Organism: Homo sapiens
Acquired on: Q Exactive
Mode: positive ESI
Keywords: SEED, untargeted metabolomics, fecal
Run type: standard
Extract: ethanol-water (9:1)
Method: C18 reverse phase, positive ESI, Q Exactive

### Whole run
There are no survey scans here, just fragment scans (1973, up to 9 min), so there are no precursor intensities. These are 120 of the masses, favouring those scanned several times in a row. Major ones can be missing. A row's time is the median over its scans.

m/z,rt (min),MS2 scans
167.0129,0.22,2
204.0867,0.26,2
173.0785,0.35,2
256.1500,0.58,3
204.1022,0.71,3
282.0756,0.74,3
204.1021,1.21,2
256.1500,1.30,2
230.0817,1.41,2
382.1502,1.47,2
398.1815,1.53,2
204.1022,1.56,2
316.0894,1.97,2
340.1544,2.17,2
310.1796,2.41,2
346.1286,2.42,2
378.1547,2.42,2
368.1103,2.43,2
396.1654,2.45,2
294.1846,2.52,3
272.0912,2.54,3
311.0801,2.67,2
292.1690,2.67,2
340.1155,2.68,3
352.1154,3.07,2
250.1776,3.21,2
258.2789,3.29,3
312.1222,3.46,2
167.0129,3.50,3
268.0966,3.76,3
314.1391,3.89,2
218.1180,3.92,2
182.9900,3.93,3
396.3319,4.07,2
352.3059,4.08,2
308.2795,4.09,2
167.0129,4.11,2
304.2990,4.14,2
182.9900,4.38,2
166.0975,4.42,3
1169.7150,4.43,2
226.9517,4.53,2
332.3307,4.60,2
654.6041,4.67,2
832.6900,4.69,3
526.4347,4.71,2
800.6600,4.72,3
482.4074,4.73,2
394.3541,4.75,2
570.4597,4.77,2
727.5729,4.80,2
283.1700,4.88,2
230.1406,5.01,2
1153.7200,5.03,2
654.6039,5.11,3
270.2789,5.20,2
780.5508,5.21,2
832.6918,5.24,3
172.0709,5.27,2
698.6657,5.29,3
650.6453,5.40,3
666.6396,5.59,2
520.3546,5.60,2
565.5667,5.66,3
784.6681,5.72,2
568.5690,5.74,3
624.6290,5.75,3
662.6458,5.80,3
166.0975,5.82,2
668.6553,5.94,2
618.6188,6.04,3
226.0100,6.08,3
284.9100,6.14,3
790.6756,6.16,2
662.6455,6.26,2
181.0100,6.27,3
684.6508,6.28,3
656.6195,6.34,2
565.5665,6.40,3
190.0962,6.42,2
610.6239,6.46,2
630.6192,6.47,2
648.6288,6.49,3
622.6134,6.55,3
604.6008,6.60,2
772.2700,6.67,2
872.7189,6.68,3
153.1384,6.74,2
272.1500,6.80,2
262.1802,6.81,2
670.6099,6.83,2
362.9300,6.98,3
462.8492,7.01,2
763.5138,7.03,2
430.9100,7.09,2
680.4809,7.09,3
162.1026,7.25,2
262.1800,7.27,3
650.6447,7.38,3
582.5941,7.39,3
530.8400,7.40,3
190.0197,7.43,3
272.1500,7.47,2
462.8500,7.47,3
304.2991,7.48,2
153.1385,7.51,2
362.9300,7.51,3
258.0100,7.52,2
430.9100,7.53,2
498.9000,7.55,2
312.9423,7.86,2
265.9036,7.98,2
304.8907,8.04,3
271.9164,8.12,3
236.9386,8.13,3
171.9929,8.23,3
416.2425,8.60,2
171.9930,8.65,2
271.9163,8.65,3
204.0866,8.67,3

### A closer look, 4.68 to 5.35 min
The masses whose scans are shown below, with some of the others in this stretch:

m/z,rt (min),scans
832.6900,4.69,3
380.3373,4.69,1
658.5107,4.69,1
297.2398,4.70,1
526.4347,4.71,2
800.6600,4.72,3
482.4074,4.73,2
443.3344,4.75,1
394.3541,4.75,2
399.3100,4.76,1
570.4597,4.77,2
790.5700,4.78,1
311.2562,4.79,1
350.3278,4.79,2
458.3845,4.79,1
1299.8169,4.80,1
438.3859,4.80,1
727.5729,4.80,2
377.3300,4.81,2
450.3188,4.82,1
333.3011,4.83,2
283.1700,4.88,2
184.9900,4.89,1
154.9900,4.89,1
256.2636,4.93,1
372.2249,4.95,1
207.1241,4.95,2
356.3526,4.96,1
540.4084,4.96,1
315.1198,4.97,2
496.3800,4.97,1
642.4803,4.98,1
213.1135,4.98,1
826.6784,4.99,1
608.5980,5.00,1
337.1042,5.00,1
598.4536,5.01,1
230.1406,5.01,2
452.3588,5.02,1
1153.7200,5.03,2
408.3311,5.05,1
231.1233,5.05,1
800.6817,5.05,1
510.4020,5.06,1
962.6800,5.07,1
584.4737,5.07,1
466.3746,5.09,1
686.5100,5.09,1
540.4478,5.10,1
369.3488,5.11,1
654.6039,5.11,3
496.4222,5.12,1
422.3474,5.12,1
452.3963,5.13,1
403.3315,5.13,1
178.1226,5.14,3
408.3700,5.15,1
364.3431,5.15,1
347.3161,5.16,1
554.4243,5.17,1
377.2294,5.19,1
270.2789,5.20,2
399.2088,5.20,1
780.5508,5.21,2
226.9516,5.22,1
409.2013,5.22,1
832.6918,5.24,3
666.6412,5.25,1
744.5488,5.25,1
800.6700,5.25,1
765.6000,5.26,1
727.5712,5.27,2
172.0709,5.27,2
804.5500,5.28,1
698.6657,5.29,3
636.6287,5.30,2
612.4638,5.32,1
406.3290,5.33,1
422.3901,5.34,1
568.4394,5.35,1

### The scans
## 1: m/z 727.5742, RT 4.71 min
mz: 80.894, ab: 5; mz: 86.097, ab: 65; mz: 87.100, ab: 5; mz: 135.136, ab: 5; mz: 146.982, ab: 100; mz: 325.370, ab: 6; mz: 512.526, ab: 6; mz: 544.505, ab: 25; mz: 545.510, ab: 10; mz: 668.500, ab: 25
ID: Fragment formulas: 668.500 C36H72NNaO6P+, 544.505 C34H67NNaO2+, 146.982 C2H5NaO4P+, 86.097 C5H12N+. Ion C39H81N2NaO6P+, likely [M+Na]+ of C39H81N2O6P; structure open. Confidence 0.88.

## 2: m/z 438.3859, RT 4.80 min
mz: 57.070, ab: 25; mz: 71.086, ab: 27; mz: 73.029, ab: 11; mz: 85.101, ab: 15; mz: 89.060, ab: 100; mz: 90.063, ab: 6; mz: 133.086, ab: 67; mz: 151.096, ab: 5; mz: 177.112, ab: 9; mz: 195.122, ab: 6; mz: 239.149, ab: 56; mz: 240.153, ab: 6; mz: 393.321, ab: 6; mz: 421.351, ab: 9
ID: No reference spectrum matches. No formula scored well. Small ions: 89.060 C4H9O2+, 85.101 C6H13+, 73.029 C3H5O2+, 71.086 C5H11+, 57.070 C4H9+. Often a marker: 89.060 (polyethylene glycol unit); isomers are possible.

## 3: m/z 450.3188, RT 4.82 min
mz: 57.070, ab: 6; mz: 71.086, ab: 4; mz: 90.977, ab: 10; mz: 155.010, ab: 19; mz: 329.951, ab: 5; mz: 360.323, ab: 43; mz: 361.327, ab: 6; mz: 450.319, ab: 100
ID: Best ion formula, uncertain: C24H45NNaO5+. Confidence 0.51.

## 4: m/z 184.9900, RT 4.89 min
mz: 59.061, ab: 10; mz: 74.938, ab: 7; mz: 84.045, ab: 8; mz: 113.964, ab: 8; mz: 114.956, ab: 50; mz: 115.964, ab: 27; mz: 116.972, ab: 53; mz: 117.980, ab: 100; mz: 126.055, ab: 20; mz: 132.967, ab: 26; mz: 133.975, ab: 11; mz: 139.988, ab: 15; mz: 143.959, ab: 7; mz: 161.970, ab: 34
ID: Likely inorganic or metal-containing ion. Confidence 0.80.

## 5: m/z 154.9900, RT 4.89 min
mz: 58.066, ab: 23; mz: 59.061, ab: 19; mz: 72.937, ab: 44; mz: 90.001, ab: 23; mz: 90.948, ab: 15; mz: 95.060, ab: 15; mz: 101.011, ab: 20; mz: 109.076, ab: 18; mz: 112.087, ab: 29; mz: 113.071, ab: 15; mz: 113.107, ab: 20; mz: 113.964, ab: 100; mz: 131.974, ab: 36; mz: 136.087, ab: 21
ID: Likely iron adduct ion: FeC4H7N2O+. Confidence 0.94.

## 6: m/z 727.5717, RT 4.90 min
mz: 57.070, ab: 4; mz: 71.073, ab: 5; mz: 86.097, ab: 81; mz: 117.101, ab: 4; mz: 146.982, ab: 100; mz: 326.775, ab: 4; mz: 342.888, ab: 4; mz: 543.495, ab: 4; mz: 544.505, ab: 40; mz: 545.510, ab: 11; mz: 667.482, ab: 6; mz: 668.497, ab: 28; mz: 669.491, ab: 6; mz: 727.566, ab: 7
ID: Fragments: 669.491 C35H71N2NaO6P+, 668.497 C36H72NNaO6P+, 146.982 C2H5NaO4P+, 86.097 C5H12N+. Ion C39H81N2NaO6P+, likely [M+Na]+ of C39H81N2O6P; structure open. Confidence 0.88.

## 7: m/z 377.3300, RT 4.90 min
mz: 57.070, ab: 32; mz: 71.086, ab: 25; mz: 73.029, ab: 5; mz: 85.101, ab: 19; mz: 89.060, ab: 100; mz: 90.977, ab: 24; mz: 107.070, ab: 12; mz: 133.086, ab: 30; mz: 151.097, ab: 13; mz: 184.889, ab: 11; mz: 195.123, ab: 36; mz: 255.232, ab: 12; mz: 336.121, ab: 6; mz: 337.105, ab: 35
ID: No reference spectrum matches. No formula scored well. Small ions: 107.070 C4H11O3+, 89.060 C4H9O2+, 85.101 C6H13+, 71.086 C5H11+, 57.070 C4H9+. Often a marker: 89.060 (polyethylene glycol unit); isomers are possible.

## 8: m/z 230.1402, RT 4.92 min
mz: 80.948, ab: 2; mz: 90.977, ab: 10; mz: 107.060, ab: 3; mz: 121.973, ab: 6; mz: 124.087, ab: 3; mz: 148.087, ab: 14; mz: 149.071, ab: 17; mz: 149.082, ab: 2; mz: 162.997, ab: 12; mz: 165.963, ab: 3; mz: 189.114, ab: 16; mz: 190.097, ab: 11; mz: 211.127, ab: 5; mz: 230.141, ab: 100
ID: Best ion formula, uncertain: C12H16N5+.

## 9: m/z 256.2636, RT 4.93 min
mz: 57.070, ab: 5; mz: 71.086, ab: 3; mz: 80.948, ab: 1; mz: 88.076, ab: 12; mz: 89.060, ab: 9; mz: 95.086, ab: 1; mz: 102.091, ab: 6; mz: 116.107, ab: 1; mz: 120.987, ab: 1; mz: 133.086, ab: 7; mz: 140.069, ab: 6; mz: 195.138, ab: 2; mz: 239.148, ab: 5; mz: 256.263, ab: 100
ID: Peaks explained: 102.091 C5H12NO+, 88.076 C4H10NO+, 71.086 C5H11+, 57.070 C4H9+. [M+H]+ of C16H33NO; probably Palmitamide, CCCCCCCCCCCCCCCC(N)=O or a near isomer.

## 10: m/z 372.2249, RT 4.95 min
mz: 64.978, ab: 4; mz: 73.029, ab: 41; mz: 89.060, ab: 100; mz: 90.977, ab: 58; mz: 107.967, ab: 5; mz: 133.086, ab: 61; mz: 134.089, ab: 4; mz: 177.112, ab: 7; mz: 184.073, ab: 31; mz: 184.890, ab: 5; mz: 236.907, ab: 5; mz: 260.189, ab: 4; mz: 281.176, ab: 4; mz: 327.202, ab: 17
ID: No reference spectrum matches. No formula scored well. Small ions: 89.060 C4H9O2+, 73.029 C3H5O2+. Often a marker: 89.060 (polyethylene glycol unit); isomers are possible.

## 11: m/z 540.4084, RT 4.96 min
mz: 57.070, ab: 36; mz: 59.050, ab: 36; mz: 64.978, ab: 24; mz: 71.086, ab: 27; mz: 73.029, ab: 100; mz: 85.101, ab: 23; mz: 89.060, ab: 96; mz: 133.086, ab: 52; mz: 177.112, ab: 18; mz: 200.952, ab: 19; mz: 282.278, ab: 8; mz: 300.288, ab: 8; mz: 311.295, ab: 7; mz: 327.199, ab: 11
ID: Best ion formula, uncertain: C27H58NO9+. Confidence 0.66.

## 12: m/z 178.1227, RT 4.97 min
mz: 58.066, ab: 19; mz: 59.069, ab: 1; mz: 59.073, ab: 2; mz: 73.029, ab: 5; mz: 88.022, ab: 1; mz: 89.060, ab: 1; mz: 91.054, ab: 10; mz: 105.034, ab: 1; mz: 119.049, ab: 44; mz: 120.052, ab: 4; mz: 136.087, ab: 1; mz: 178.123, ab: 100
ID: The ion is C11H16NO+. Confidence 1.00. Likely class: Benzene and substituted derivatives.
Chance of each structure for C11H16NO [M]+:
  (3-formylphenyl)methyl-trimethylazanium, C[N+](C)(C)Cc1cccc(C=O)c1: 34%
  (2-formylphenyl)methyl-trimethylazanium, C[N+](C)(C)Cc1ccccc1C=O: 27%
  trimethyl(phenacyl)azanium, C[N+](C)(C)CC(=O)c1ccccc1: 16%
  (4-formylphenyl)methyl-trimethylazanium, C[N+](C)(C)Cc1ccc(C=O)cc1: 4%
  none of these: 19%

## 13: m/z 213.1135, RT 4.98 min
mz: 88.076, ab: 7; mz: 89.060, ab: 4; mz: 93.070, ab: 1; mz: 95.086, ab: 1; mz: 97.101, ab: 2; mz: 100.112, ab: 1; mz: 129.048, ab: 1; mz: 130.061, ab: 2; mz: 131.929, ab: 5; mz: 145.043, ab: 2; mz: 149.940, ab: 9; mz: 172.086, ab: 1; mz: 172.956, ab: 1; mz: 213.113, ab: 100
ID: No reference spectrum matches. No formula scored well. Small ions: 100.112 C6H14N+, 97.101 C7H13+, 95.086 C7H11+, 93.070 C7H9+, 89.060 C4H9O2+. Often a marker: 89.060 (polyethylene glycol unit); isomers are possible.

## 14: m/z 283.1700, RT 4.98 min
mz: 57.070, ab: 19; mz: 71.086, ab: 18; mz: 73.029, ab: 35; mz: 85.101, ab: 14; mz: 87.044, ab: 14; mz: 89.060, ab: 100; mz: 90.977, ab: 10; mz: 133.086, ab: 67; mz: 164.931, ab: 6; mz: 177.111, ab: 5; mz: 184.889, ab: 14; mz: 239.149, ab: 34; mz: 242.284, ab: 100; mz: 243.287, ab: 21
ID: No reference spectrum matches. No formula scored well. Small ions: 89.060 C4H9O2+, 85.101 C6H13+, 73.029 C3H5O2+, 71.086 C5H11+, 57.070 C4H9+. Often a marker: 89.060 (polyethylene glycol unit); isomers are possible.

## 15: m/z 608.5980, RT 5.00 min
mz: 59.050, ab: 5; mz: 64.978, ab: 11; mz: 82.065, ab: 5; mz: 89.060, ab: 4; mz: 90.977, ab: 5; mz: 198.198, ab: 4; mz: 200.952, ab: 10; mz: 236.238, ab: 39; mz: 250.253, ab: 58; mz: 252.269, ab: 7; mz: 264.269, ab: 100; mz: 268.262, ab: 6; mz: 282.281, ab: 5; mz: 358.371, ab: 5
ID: Level 3: Cer 39:1;O2 | C39H77NO3 | [M+H]+.

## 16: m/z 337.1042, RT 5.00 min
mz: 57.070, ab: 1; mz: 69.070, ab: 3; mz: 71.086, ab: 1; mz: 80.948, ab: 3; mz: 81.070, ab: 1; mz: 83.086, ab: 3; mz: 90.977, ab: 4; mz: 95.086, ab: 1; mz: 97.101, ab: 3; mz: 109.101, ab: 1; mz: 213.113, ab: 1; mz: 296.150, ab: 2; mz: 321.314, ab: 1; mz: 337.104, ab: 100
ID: Best ion formula, uncertain: C18H18NaO5+. A better scan would help confirm this.

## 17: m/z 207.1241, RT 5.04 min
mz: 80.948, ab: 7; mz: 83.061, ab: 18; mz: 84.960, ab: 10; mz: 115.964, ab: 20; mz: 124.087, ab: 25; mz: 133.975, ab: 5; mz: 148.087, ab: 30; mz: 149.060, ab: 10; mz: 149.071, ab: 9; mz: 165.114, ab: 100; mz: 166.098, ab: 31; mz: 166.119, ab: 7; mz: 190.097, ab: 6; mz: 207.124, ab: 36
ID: The ion is C10H15N4O+. Confidence 1.00.

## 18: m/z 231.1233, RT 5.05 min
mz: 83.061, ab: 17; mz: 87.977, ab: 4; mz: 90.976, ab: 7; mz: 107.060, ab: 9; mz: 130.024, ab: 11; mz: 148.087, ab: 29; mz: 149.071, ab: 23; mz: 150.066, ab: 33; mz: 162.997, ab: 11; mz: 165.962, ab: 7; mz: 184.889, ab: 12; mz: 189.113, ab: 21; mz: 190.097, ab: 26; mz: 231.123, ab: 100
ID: The ion is C12H15N4O+. Confidence 1.00.

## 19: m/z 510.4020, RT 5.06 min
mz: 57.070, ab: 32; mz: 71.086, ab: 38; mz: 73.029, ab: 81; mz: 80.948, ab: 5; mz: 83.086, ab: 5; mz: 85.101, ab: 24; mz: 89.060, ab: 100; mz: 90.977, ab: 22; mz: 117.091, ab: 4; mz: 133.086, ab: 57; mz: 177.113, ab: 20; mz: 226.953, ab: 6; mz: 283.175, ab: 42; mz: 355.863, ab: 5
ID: Assigned ions: 283.175 C12H27O7+, 133.086 C6H13O3+, 89.060 C4H9O2+, 73.029 C3H5O2+. Ion C26H56NO8+, likely [M+NH4]+ of C26H52O8; structure open. Confidence 0.97. Likely class: Carboxylic acids and derivatives.
Chance of each structure for C26H52O8 [M+NH4]+:
  CCCCCCCCCCCCCOCCOCCOCCOCCOCCOCCOC=O (in silico): 5%
  CCCCCCCCCCCCCC(=O)OCCOCCOCCOCCOCCOCCO: 5%
  none of these: 90%

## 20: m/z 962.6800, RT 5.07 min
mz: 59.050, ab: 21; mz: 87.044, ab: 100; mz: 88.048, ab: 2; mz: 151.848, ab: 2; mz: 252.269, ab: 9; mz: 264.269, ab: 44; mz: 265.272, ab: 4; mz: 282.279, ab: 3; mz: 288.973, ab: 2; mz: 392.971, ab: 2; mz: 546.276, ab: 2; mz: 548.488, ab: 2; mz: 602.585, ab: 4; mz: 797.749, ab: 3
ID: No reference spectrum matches. No formula scored well. Small ions: 87.044 C4H7O2+, 59.050 C3H7O+.

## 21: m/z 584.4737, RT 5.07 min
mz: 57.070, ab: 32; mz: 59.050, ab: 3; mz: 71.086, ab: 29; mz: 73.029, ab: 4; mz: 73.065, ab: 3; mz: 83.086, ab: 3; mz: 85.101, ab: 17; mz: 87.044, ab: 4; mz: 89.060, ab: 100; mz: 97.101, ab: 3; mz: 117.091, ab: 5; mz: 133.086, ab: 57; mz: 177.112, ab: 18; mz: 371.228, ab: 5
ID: Tentatively CCCCCCCCCCCCCCOCCOCCOCCOCCOCCOCCOCCOCCO or a related isomer (C30H62O9, [M+NH4]+). Confidence 0.61. Likely class: Organooxygen compounds.

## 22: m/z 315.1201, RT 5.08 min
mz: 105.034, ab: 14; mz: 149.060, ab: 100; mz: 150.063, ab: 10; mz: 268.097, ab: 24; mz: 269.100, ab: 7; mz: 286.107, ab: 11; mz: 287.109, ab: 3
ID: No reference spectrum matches. No formula scored well.

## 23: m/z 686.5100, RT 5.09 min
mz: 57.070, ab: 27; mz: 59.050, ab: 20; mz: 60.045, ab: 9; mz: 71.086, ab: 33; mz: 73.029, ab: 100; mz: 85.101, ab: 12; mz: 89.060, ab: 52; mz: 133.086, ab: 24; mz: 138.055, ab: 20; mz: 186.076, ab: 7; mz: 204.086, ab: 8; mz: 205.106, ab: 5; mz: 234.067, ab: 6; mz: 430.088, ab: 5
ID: Peaks explained: 133.086 C6H13O3+, 89.060 C4H9O2+, 73.029 C3H5O2+, 71.086 C5H11+, 59.050 C3H7O+, 57.070 C4H9+. The ion is C34H72NO12+. Confidence 0.99. Likely class: Carboxylic acids and derivatives.

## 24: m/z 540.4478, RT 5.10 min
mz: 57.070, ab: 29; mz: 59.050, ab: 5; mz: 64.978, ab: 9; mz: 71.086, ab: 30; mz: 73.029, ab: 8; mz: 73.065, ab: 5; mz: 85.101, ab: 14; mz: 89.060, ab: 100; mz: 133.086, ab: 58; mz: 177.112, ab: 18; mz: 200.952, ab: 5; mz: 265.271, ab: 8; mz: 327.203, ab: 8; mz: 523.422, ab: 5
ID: Tentatively CCCCCCCCCCCCCCOCCOCCOCCOCCOCCOCCOCCO or a related isomer (C28H58O8, [M+NH4]+). Confidence 0.61. Likely class: Organooxygen compounds.

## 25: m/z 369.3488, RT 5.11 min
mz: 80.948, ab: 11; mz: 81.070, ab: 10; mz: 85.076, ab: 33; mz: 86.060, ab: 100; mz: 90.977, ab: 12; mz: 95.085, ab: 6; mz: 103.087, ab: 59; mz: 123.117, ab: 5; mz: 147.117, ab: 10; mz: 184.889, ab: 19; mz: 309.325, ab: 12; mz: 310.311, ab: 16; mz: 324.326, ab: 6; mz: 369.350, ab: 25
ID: Best ion formula, uncertain: C22H45N2O2+. Confidence 0.58.
Chance of each structure for C22H44N2O2 [M+H]+:
  CCCCCCCCCCCCCCCCCC(=O)NCCCC(N)=O (in silico): 19%
  none of these: 81%

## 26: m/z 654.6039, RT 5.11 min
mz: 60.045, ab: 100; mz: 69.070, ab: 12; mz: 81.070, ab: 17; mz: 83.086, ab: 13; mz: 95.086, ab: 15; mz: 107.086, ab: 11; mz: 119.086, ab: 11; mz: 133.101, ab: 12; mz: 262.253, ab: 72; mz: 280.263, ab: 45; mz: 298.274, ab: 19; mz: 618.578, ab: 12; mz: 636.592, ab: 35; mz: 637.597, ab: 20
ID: The ion is C40H80NO5+. Confidence 1.00. Likely class: Sphingolipids.

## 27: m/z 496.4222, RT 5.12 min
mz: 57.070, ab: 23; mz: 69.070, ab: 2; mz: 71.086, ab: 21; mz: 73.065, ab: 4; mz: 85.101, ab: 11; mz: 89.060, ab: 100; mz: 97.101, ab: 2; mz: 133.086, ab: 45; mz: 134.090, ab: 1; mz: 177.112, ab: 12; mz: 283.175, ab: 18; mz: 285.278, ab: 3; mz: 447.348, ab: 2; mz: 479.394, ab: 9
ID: Tentatively 3,6,9,12,15,18-Hexaoxadotriacontan-1-ol, CCCCCCCCCCCCCCOCCOCCOCCOCCOCCOCCO or a related isomer (C26H54O7, [M+NH4]+). Confidence 0.59. Likely class: Organooxygen compounds.

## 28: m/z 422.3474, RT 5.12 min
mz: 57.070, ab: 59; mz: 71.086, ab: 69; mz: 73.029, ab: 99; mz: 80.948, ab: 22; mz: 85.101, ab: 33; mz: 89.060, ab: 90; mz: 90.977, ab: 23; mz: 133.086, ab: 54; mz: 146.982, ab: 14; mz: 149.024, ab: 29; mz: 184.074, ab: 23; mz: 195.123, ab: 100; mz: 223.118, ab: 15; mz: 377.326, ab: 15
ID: Peaks explained: 195.123 C8H19O5+, 73.029 C3H5O2+, 71.086 C5H11+, 57.070 C4H9+. Ion C22H48NO6+, likely [M+NH4]+ of C22H44O6; structure open. Confidence 0.91. Likely class: Carboxylic acids and derivatives.
Chance of each structure for C22H44O6 [M+NH4]+:
  CCCCCCCCCCCCCOCCOCCOCCOCCOC=O (in silico): 20%
  none of these: 80%

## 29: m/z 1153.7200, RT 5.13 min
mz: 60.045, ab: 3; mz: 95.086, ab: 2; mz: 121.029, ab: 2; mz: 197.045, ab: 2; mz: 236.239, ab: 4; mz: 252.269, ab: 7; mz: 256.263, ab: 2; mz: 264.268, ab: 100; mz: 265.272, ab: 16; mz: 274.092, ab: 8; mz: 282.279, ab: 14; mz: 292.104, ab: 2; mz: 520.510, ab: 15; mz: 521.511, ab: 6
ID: Tentatively GM3 d18:1/16:0, CCCCCCCCCCCCCC=CC(O)C(COC1OC(CO)C(OC2OC(CO)C(O)C(OC3(C(=O)O)CC(O)C(NC(C)=O)C(C(O)C(O)CO)O3)C2O)C(O)C1O)NC(=O)CCCCCCCCCCCCCCC or a related isomer (C57H104N2O21, [M+H]+). Confidence 0.65. Likely class: Sphingolipids.

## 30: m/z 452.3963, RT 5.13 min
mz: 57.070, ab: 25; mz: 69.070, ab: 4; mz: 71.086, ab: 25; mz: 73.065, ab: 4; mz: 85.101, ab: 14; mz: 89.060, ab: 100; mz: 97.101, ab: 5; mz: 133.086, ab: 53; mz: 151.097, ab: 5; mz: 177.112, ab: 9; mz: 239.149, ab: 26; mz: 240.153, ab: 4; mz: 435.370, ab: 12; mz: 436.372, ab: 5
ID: Tentatively CCCCCCCCCCCCCCOCCOCCOCCOCCOCCO or a related isomer (C24H50O6, [M+NH4]+). Confidence 0.55. Likely class: Organooxygen compounds.

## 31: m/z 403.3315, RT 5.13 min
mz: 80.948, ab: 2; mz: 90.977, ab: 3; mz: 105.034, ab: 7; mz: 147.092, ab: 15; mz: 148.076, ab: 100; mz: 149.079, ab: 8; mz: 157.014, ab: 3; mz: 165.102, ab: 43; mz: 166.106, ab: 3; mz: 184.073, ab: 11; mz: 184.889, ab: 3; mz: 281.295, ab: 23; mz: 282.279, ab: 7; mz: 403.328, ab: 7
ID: Ion C25H43N2O2+, likely [M+H]+ of C25H42N2O2; structure open. Confidence 0.98. Likely class: Benzene and substituted derivatives.

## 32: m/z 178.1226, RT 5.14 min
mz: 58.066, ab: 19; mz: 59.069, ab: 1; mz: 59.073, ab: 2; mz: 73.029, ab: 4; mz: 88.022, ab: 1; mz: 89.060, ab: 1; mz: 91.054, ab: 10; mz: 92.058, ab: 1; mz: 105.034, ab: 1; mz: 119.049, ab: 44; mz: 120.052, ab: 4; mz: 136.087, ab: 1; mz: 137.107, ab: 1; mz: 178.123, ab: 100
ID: The ion is C11H16NO+. Confidence 1.00. Likely class: Benzene and substituted derivatives.
Chance of each structure for C11H16NO [M]+:
  (3-formylphenyl)methyl-trimethylazanium, C[N+](C)(C)Cc1cccc(C=O)c1: 34%
  (2-formylphenyl)methyl-trimethylazanium, C[N+](C)(C)Cc1ccccc1C=O: 27%
  trimethyl(phenacyl)azanium, C[N+](C)(C)CC(=O)c1ccccc1: 16%
  (4-formylphenyl)methyl-trimethylazanium, C[N+](C)(C)Cc1ccc(C=O)cc1: 4%
  none of these: 19%

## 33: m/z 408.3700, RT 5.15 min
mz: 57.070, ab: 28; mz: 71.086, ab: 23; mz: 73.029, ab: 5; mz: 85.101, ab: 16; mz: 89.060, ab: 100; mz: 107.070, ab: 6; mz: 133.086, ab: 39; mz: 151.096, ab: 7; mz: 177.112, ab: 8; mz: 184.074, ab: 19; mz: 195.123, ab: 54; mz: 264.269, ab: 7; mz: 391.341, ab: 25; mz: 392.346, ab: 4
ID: Fragment formulas: 391.341 C22H47O5+, 195.123 C8H19O5+, 71.086 C5H11+, 57.070 C4H9+. Tentatively 2-[2-[2-(2-tetradecoxyethoxy)ethoxy]ethoxy]ethanol, CCCCCCCCCCCCCCOCCOCCOCCOCCO or a related isomer (C22H46O5, [M+NH4]+). Confidence 0.69. Likely class: Organooxygen compounds.

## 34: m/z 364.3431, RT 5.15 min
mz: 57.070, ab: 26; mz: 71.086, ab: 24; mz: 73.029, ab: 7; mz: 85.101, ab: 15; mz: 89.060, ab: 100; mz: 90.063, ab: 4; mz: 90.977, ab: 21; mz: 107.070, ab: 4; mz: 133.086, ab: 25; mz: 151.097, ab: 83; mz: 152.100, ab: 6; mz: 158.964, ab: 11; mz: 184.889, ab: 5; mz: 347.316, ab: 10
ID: Assigned ions: 151.097 C6H15O4+, 57.070 C4H9+. Tentatively 2-[2-(2-tetradecoxyethoxy)ethoxy]ethanol, CCCCCCCCCCCCCCOCCOCCOCCO or a related isomer (C20H42O4, [M+NH4]+). Confidence 0.58. Likely class: Organooxygen compounds.

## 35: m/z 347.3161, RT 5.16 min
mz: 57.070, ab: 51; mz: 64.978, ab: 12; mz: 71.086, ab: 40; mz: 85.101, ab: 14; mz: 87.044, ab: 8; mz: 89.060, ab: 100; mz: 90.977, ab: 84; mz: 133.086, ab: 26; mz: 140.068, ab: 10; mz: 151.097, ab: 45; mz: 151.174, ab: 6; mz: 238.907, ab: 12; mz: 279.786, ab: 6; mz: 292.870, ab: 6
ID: Comes out with scan 34, and together they fit one molecule, C20H42O4, as [M+NH4]+ there and [M+H]+ here. Tentatively 2-[2-(2-tetradecoxyethoxy)ethoxy]ethanol, CCCCCCCCCCCCCCOCCOCCOCCO or a related isomer (C20H42O4, [M+H]+). Confidence 0.67. Likely class: Organooxygen compounds.

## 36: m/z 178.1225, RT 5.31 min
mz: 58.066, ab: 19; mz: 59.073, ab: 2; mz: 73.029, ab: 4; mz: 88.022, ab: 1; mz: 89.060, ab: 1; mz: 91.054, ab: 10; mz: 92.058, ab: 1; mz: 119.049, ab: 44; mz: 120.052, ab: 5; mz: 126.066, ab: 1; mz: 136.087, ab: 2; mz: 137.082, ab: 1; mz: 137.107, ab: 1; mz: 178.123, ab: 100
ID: Fragment formulas: 119.049 C8H7O+, 91.054 C7H7+, 58.066 C3H8N+. The ion is C11H16NO+. Confidence 1.00. Likely class: Benzene and substituted derivatives.
Chance of each structure for C11H16NO [M]+:
  (3-formylphenyl)methyl-trimethylazanium, C[N+](C)(C)Cc1cccc(C=O)c1: 34%
  (2-formylphenyl)methyl-trimethylazanium, C[N+](C)(C)Cc1ccccc1C=O: 27%
  trimethyl(phenacyl)azanium, C[N+](C)(C)CC(=O)c1ccccc1: 16%
  (4-formylphenyl)methyl-trimethylazanium, C[N+](C)(C)Cc1ccc(C=O)cc1: 4%
  none of these: 19%

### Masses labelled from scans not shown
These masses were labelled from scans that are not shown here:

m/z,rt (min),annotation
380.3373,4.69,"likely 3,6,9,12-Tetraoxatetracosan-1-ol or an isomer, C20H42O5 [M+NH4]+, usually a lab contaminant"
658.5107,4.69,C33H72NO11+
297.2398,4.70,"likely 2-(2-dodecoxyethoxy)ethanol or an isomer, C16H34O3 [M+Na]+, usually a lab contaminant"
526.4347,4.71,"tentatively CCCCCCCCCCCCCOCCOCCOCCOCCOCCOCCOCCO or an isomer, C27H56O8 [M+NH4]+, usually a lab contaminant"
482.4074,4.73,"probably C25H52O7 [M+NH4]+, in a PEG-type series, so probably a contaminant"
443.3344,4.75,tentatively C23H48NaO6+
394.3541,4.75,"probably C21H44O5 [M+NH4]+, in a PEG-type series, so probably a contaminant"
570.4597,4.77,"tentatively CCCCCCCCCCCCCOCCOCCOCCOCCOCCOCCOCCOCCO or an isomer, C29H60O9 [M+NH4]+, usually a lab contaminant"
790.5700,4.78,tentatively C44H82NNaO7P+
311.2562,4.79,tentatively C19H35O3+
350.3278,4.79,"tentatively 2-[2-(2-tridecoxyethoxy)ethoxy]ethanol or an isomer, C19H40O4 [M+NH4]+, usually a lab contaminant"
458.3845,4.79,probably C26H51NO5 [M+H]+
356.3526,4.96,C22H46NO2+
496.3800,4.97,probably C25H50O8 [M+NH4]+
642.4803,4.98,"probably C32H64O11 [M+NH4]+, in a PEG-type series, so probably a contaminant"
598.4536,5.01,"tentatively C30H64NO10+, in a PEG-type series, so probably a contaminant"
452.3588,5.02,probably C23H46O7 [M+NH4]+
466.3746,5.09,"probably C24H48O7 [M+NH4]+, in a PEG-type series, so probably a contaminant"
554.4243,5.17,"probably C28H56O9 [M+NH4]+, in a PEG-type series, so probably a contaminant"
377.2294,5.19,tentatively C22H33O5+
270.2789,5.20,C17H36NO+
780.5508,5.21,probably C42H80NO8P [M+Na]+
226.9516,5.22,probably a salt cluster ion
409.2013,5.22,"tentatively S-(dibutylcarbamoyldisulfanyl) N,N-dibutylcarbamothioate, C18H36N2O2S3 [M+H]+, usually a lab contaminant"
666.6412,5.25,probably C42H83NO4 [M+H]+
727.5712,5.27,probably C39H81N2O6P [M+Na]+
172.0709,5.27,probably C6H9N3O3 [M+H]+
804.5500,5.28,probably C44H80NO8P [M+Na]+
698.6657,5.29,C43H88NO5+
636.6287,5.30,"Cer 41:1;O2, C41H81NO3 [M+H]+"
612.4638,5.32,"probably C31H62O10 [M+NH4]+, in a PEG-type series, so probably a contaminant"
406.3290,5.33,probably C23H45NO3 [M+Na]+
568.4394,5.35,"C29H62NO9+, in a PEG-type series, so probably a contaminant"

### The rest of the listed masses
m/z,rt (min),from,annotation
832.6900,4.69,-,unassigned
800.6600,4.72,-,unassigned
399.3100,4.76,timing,"probably [M+Na]+ of the molecule that gives 394.3541 (C21H44O5), in a PEG-type series, so probably a contaminant"
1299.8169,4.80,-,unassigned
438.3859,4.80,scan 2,unassigned
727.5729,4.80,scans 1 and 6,probably C39H81N2O6P [M+Na]+
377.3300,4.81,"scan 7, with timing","probably [M+H]+ of the molecule that gives 394.3541 (C21H44O5), in a PEG-type series, so probably a contaminant"
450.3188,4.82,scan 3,tentatively C24H45NNaO5+
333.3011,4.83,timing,"probably [M+H]+ of the molecule that gives 350.3278 (tentatively 2-[2-(2-tridecoxyethoxy)ethoxy]ethanol or an isomer), usually a lab contaminant"
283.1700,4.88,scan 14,unassigned
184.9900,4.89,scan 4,probably an inorganic or metal-containing ion
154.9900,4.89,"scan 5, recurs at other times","probably an iron adduct ion (perhaps background, or a peak's tail)"
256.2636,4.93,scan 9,"likely Palmitamide or an isomer, C16H33NO [M+H]+, usually a lab contaminant"
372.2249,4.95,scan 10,unassigned
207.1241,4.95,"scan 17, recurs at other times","C10H15N4O+ (perhaps background, or a peak's tail)"
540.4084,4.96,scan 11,tentatively C27H58NO9+
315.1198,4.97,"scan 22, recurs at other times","unassigned (perhaps background, or a peak's tail)"
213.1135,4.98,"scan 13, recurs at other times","unassigned (perhaps background, or a peak's tail)"
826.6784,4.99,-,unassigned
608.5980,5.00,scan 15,"Cer 39:1;O2, C39H77NO3 [M+H]+"
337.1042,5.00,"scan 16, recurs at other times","tentatively C18H18NaO5+ (perhaps background, or a peak's tail)"
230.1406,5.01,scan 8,tentatively C12H16N5+
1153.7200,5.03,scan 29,"tentatively GM3 d18:1/16:0 or an isomer, C57H104N2O21 [M+H]+"
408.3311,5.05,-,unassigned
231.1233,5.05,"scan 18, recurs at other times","C12H15N4O+ (perhaps background, or a peak's tail)"
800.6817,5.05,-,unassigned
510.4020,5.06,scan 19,"probably C26H52O8 [M+NH4]+, in a PEG-type series, so probably a contaminant"
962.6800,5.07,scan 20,unassigned
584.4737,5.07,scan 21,"tentatively CCCCCCCCCCCCCCOCCOCCOCCOCCOCCOCCOCCOCCO or an isomer, C30H62O9 [M+NH4]+, usually a lab contaminant"
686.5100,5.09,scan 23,"C34H72NO12+, in a PEG-type series, so probably a contaminant"
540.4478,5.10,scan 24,"tentatively CCCCCCCCCCCCCCOCCOCCOCCOCCOCCOCCOCCO or an isomer, C28H58O8 [M+NH4]+, usually a lab contaminant"
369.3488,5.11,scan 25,tentatively C22H45N2O2+
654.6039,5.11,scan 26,C40H80NO5+
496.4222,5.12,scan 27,"tentatively 3,6,9,12,15,18-Hexaoxadotriacontan-1-ol or an isomer, C26H54O7 [M+NH4]+, usually a lab contaminant"
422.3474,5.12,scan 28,"probably C22H44O6 [M+NH4]+, in a PEG-type series, so probably a contaminant"
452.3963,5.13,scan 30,"tentatively CCCCCCCCCCCCCCOCCOCCOCCOCCOCCO or an isomer, C24H50O6 [M+NH4]+, usually a lab contaminant"
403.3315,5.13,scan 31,probably C25H42N2O2 [M+H]+
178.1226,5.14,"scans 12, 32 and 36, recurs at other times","C11H16NO+ (perhaps background, or a peak's tail)"
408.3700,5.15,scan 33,"tentatively 2-[2-[2-(2-tetradecoxyethoxy)ethoxy]ethoxy]ethanol or an isomer, C22H46O5 [M+NH4]+, usually a lab contaminant"
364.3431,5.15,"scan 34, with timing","probably [M+NH4]+ of the molecule that gives 347.3161 (tentatively 2-[2-(2-tetradecoxyethoxy)ethoxy]ethanol or an isomer), usually a lab contaminant"
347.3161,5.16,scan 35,"tentatively 2-[2-(2-tetradecoxyethoxy)ethoxy]ethanol or an isomer, C20H42O4 [M+H]+, usually a lab contaminant"
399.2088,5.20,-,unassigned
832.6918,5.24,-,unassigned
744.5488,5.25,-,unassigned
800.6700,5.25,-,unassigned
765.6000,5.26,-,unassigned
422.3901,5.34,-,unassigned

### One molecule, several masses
- At 4.75 min, 3 masses probably come from one molecule, C21H44O5, in a PEG-type series, so probably a contaminant: 394.3541 [M+NH4]+, 377.3300 [M+H]+ and 399.3100 [M+Na]+.
- At 4.79 min, 2 masses probably come from one molecule, tentatively 2-[2-(2-tridecoxyethoxy)ethoxy]ethanol or an isomer (C19H40O4), usually a lab contaminant: 350.3278 [M+NH4]+ and 333.3011 [M+H]+.
- At 5.16 min, 2 masses probably come from one molecule, tentatively 2-[2-(2-tetradecoxyethoxy)ethoxy]ethanol or an isomer (C20H42O4), usually a lab contaminant: 347.3161 [M+H]+ and 364.3431 [M+NH4]+.